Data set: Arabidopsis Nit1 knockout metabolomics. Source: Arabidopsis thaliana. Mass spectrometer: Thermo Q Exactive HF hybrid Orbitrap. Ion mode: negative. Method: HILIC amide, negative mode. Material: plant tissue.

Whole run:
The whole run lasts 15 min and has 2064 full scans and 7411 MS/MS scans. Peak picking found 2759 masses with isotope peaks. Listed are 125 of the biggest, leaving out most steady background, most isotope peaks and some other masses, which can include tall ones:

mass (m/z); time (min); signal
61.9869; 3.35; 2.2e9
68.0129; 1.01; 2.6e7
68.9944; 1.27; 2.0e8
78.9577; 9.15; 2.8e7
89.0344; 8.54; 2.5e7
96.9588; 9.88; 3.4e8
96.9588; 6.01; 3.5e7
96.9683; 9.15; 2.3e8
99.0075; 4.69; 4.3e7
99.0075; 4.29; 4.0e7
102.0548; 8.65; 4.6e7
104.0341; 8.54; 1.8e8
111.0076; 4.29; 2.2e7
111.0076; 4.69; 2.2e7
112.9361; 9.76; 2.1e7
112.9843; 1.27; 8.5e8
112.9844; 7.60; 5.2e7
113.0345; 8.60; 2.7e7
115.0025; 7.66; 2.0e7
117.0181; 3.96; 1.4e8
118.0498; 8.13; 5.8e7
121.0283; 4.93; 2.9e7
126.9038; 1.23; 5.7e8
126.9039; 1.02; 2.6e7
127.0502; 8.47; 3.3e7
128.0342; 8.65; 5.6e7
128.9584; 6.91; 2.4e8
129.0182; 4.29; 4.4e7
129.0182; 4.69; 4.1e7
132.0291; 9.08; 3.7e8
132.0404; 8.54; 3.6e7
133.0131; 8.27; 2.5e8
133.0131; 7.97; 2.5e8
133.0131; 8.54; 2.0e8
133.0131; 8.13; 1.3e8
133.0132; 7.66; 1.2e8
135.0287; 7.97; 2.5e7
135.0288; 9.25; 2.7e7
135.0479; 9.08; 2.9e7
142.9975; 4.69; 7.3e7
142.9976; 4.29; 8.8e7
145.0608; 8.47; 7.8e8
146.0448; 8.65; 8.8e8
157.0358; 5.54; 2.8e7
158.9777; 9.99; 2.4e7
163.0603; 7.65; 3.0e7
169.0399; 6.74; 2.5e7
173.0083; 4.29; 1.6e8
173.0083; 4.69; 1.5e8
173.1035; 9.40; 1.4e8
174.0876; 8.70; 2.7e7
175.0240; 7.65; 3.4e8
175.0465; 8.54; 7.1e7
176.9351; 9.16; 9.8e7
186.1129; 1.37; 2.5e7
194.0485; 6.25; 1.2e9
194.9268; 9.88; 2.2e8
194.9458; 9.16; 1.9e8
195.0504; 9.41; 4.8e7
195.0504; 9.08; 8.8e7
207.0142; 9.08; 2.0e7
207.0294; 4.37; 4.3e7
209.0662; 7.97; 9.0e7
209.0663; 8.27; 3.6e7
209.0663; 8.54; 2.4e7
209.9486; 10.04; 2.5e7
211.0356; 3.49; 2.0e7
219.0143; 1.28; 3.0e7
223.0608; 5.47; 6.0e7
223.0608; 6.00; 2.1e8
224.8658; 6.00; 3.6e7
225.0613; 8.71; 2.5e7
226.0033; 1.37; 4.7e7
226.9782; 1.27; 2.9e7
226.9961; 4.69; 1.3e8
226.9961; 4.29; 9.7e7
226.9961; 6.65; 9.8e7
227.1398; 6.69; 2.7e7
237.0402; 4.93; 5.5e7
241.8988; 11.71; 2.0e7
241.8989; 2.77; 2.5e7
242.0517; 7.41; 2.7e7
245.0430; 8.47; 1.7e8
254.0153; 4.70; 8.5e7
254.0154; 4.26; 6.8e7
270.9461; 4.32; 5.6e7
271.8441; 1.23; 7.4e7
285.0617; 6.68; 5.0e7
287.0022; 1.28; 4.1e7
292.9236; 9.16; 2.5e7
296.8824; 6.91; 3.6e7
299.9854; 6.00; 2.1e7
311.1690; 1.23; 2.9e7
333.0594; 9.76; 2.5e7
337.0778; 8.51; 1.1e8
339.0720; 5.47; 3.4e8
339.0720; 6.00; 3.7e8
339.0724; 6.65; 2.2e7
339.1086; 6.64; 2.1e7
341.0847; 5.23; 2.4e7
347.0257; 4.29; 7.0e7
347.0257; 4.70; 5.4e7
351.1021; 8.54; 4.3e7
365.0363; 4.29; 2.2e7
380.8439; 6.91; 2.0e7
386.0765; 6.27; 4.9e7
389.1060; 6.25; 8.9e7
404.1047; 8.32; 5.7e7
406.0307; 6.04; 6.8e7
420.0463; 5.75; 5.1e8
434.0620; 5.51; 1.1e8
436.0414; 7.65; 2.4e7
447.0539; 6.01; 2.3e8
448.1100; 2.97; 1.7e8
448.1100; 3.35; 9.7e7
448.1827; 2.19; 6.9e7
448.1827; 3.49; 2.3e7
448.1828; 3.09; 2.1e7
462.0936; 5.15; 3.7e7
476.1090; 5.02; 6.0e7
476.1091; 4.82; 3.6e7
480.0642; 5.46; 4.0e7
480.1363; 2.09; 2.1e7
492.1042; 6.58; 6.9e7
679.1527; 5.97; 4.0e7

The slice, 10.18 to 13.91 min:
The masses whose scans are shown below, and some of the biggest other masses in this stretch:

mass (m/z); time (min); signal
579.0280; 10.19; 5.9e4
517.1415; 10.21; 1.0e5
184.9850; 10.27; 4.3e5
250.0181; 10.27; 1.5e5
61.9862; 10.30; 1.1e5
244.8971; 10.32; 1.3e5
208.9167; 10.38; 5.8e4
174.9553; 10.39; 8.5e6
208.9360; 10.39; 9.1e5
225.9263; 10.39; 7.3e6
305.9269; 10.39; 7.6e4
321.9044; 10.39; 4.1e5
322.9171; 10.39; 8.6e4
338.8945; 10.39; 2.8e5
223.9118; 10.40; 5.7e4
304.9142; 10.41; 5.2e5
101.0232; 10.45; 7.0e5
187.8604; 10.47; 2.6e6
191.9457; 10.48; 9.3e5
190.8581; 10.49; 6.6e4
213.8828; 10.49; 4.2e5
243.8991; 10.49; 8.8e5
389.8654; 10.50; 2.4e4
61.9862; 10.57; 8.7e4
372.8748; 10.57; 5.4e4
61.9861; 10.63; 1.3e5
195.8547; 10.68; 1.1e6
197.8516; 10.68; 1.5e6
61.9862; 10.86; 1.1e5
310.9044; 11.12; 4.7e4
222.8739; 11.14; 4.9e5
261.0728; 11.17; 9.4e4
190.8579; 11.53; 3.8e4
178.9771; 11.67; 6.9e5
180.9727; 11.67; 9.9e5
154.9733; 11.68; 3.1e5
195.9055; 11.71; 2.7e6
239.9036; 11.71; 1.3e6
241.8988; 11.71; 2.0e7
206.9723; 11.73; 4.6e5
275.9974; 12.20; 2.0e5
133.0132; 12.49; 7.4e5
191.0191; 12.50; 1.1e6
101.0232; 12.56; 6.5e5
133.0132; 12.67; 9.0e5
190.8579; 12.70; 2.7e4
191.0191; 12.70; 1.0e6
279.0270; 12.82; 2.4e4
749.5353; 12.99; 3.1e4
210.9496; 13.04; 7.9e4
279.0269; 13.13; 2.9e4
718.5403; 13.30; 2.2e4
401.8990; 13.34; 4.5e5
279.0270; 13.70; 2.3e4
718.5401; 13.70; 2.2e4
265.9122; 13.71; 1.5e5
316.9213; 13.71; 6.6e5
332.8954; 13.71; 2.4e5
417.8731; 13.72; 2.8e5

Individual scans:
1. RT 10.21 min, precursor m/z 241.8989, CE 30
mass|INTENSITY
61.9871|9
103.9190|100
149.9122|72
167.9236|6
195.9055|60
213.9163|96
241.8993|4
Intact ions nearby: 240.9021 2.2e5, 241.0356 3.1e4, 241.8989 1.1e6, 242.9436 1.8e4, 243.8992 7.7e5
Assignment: Reads as inorganic or metal-containing ion. (p = 0.80)

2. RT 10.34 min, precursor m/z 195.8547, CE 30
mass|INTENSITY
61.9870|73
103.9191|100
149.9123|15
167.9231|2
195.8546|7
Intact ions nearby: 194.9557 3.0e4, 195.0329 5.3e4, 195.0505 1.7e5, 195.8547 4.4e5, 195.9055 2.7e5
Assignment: Reads as inorganic or metal-containing ion. (p = 0.80)

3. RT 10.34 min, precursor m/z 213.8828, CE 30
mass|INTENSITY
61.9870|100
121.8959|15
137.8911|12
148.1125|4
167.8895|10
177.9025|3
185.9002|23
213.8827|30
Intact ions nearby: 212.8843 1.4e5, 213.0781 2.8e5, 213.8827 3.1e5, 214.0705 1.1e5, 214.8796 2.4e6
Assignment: Reads as inorganic or metal-containing ion. (p = 0.80)

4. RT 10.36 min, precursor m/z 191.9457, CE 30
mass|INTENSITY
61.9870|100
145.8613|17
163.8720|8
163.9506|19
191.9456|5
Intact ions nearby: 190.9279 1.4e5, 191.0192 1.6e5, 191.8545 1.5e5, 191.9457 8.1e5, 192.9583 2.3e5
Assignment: Reads as inorganic or metal-containing ion. (p = 0.80)

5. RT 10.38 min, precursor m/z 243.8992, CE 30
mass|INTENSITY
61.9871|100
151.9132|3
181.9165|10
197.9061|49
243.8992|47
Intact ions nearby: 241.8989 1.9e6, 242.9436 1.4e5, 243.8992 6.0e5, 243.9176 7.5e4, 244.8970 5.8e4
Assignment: Reads as inorganic or metal-containing ion. A better scan would help confirm this. (p = 0.78)

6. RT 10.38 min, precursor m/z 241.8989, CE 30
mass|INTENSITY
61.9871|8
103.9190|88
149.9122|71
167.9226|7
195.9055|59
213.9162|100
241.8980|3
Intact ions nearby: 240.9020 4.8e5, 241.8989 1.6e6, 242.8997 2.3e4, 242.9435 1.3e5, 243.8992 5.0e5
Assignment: Reads as inorganic or metal-containing ion. (p = 0.80)

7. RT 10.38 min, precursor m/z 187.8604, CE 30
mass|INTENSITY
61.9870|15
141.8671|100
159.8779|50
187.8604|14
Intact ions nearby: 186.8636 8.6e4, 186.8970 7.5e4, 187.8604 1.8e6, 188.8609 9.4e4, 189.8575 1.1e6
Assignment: Reads as inorganic or metal-containing ion. (p = 0.80)

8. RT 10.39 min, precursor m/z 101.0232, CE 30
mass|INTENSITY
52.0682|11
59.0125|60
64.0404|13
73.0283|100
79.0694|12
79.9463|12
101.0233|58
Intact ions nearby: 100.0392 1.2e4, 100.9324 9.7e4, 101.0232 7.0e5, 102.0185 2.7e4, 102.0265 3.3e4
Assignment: Ion formula probably C4H5O3-. (p = 0.89).
Assigned peaks: 101.0233 C4H5O3- (precursor); 73.0283 C3H5O2- (loss of CO); 59.0125 C2H3O2- (loss of C2H2O)

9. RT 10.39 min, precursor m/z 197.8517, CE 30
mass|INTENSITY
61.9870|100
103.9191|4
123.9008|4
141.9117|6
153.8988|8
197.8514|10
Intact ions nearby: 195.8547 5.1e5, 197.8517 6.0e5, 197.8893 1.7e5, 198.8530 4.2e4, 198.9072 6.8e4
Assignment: Reads as inorganic or metal-containing ion. (p = 0.80)

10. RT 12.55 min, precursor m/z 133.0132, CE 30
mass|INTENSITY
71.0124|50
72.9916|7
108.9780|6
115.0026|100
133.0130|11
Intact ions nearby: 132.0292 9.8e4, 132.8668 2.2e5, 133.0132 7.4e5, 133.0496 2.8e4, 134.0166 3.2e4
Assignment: Composition C4H5O5-; not identified further. (p = 0.92).
Assigned peaks: 133.0130 C4H5O5- (precursor); 115.0026 C4H3O4- (loss of H2O); 72.9916 C2HO3- (loss of C2H4O2); 71.0124 C3H3O2- (loss of CH2O3)

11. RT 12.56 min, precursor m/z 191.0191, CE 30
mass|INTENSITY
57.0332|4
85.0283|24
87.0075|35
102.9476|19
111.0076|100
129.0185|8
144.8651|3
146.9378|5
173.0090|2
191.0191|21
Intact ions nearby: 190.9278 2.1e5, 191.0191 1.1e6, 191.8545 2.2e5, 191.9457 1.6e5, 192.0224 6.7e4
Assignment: [M-H]- of Citric acid (C6H8O7); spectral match. O=C(O)CC(O)(CC(=O)O)C(=O)O. Belongs to Organic acids and derivatives > Carboxylic acids and derivatives.
Assigned peaks: 191.0191 C6H7O7- (precursor); 173.0090 C6H5O6- (loss of H2O); 129.0185 C5H5O4- (loss of CH2O3); 111.0076 C5H3O3- (loss of CH4O4); 87.0075 C3H3O3-; 85.0283 C4H5O2-; 57.0332 C3H5O-

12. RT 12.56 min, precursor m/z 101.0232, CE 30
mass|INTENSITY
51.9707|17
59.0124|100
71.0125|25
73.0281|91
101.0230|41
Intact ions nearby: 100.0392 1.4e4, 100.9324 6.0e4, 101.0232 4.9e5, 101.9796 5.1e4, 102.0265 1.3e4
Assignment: Composition C4H5O3-; not identified further. (p = 0.91).
Assigned peaks: 101.0230 C4H5O3- (precursor); 73.0281 C3H5O2- (loss of CO); 71.0125 C3H3O2- (loss of CH2O); 59.0124 C2H3O2- (loss of C2H2O)

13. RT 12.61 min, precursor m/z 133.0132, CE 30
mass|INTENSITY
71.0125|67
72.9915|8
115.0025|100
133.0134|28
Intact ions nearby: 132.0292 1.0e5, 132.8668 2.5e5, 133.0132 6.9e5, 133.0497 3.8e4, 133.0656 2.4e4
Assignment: Composition C4H5O5-; not identified further. (p = 0.92).
Assigned peaks: 133.0134 C4H5O5- (precursor); 115.0025 C4H3O4- (loss of H2O); 72.9915 C2HO3- (loss of C2H4O2); 71.0125 C3H3O2- (loss of CH2O3)

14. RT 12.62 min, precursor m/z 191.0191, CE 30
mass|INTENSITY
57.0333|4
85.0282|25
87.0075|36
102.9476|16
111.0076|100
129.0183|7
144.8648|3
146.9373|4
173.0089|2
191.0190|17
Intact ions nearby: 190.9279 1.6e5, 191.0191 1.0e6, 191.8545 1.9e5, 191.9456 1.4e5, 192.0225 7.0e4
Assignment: C6H8O7, seen as [M-H]-. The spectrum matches Citric acid, O=C(O)CC(O)(CC(=O)O)C(=O)O (MSI level 2). Compound class: Organic acids and derivatives > Carboxylic acids and derivatives.
Assigned peaks: 191.0190 C6H7O7- (precursor); 173.0089 C6H5O6- (loss of H2O); 129.0183 C5H5O4- (loss of CH2O3); 111.0076 C5H3O3- (loss of CH4O4); 87.0075 C3H3O3-; 85.0282 C4H5O2-; 57.0333 C3H5O-

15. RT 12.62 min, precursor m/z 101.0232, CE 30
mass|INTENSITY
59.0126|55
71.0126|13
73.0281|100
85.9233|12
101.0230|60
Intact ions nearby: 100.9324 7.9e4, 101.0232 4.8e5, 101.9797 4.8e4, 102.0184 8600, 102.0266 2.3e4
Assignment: Composition C4H5O3-; not identified further. (p = 0.91).
Assigned peaks: 101.0230 C4H5O3- (precursor); 73.0281 C3H5O2- (loss of CO); 71.0126 C3H3O2- (loss of CH2O); 59.0126 C2H3O2- (loss of C2H2O)

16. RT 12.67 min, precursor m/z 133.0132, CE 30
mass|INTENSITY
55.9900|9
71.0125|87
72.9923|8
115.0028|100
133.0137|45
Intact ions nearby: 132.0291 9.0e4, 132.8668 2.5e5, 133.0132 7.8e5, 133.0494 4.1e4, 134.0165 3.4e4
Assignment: Composition C4H5O5-; not identified further. (p = 0.92).
Assigned peaks: 133.0137 C4H5O5- (precursor); 115.0028 C4H3O4- (loss of H2O); 72.9923 C2HO3- (loss of C2H4O2); 71.0125 C3H3O2- (loss of CH2O3)

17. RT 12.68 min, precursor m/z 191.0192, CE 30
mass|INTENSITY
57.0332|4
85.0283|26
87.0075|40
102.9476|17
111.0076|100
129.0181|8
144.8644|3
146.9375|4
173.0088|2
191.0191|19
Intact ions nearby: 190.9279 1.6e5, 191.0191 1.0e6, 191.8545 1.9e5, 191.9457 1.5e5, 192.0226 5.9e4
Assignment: [M-H]- of Citric acid (C6H8O7); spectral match. OC(CC(=O)O)(CC(=O)O)C(=O)O. Belongs to Organic acids and derivatives > Carboxylic acids and derivatives.
Assigned peaks: 191.0191 C6H7O7- (precursor); 173.0088 C6H5O6- (loss of H2O); 129.0181 C5H5O4- (loss of CH2O3); 111.0076 C5H3O3- (loss of CH4O4); 87.0075 C3H3O3-; 85.0283 C4H5O2-; 57.0332 C3H5O-

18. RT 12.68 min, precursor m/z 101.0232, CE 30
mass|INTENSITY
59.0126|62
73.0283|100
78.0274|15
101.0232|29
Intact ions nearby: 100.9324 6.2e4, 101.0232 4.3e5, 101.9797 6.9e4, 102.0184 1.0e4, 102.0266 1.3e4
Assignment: Composition C4H5O3-; not identified further. (p = 0.97).
Assigned peaks: 101.0232 C4H5O3- (precursor); 73.0283 C3H5O2- (loss of CO); 59.0126 C2H3O2- (loss of C2H2O)

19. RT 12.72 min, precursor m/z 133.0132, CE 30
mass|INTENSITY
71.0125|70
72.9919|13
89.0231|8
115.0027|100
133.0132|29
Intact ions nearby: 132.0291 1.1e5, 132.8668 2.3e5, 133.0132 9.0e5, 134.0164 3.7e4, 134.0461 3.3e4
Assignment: Composition C4H5O5-; not identified further. (p = 0.92).
Assigned peaks: 133.0132 C4H5O5- (precursor); 115.0027 C4H3O4- (loss of H2O); 89.0231 C3H5O3- (loss of CO2); 72.9919 C2HO3- (loss of C2H4O2); 71.0125 C3H3O2- (loss of CH2O3)

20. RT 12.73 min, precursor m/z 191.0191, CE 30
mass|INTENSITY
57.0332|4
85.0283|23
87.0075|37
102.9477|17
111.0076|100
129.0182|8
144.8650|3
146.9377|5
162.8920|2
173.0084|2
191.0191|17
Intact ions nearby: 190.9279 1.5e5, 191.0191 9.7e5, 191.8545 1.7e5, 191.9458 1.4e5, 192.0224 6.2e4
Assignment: Neutral formula C6H8O7 ([M-H]-); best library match Citric acid, SMILES O=C(O)CC(O)(CC(=O)O)C(=O)O.
Assigned peaks: 191.0191 C6H7O7- (precursor); 173.0084 C6H5O6- (loss of H2O); 129.0182 C5H5O4- (loss of CH2O3); 111.0076 C5H3O3- (loss of CH4O4); 87.0075 C3H3O3-; 85.0283 C4H5O2-; 57.0332 C3H5O-

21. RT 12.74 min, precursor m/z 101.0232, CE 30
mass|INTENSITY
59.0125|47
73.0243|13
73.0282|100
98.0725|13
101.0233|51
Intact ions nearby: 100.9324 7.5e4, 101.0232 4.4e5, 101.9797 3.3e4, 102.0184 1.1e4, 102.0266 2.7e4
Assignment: Composition C4H5O3-; not identified further. (p = 0.91).
Assigned peaks: 101.0233 C4H5O3- (precursor); 73.0282 C3H5O2- (loss of CO); 59.0125 C2H3O2- (loss of C2H2O)

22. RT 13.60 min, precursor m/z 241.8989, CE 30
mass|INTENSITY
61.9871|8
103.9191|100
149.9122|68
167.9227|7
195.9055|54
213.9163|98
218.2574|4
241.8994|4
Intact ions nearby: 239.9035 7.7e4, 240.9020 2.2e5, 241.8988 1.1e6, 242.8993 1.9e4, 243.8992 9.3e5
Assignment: Reads as inorganic or metal-containing ion. (p = 0.80)

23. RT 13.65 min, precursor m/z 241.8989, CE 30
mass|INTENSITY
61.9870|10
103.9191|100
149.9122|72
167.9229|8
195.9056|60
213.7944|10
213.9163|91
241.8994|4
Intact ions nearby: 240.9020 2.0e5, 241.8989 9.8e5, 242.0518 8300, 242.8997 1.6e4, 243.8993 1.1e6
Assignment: Reads as inorganic or metal-containing ion. (p = 0.80)

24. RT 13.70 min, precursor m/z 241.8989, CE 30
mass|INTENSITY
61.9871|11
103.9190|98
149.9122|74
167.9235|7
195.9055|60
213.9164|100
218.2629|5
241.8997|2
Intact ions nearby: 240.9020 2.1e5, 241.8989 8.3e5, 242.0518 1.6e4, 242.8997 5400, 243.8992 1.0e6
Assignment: Reads as inorganic or metal-containing ion. (p = 0.80)

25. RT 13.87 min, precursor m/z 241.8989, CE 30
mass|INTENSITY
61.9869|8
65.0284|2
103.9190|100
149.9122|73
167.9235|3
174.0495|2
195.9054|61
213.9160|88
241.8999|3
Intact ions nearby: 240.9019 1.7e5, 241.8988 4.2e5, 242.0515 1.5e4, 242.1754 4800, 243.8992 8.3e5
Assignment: Reads as inorganic or metal-containing ion. (p = 0.80)

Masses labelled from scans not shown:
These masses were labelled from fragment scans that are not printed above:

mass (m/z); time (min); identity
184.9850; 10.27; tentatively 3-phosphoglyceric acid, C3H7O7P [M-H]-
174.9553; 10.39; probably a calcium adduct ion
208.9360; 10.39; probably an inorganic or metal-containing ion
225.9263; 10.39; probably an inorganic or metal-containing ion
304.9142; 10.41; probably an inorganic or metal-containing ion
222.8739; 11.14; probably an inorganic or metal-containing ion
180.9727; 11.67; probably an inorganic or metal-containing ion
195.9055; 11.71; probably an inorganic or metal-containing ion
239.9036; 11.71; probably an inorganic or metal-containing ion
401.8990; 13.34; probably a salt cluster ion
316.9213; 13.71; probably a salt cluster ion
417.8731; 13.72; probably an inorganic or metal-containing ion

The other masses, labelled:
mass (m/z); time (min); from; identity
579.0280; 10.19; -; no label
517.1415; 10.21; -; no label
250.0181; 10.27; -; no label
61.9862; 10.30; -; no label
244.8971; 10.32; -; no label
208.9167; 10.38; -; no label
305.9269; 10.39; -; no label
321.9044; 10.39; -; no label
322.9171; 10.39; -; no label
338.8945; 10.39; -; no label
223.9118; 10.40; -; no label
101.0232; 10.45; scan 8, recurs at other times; tentatively C4H5O3- (perhaps background, or a peak's tail)
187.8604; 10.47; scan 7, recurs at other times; probably an inorganic or metal-containing ion (perhaps background, or a peak's tail)
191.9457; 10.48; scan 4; probably an inorganic or metal-containing ion
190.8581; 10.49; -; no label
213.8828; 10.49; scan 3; probably an inorganic or metal-containing ion
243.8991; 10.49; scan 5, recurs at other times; probably an inorganic or metal-containing ion (perhaps background, or a peak's tail)
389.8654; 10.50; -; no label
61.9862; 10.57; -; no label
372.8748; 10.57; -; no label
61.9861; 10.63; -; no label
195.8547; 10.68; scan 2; probably an inorganic or metal-containing ion
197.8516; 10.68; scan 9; probably an inorganic or metal-containing ion
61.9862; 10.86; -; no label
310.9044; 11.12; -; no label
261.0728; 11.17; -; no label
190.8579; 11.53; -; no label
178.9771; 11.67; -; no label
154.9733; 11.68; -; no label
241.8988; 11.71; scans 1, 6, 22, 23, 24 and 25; probably an inorganic or metal-containing ion
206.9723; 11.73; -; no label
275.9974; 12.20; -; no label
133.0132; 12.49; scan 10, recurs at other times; C4H5O5- (perhaps background, or a peak's tail)
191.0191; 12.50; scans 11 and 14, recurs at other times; putatively Citric acid, C6H8O7 [M-H]- (perhaps background, or a peak's tail)
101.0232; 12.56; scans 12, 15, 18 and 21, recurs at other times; C4H5O3- (perhaps background, or a peak's tail)
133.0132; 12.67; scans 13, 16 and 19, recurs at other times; C4H5O5- (perhaps background, or a peak's tail)
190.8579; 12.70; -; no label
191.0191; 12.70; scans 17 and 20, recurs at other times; putatively Citric acid, C6H8O7 [M-H]- (perhaps background, or a peak's tail)
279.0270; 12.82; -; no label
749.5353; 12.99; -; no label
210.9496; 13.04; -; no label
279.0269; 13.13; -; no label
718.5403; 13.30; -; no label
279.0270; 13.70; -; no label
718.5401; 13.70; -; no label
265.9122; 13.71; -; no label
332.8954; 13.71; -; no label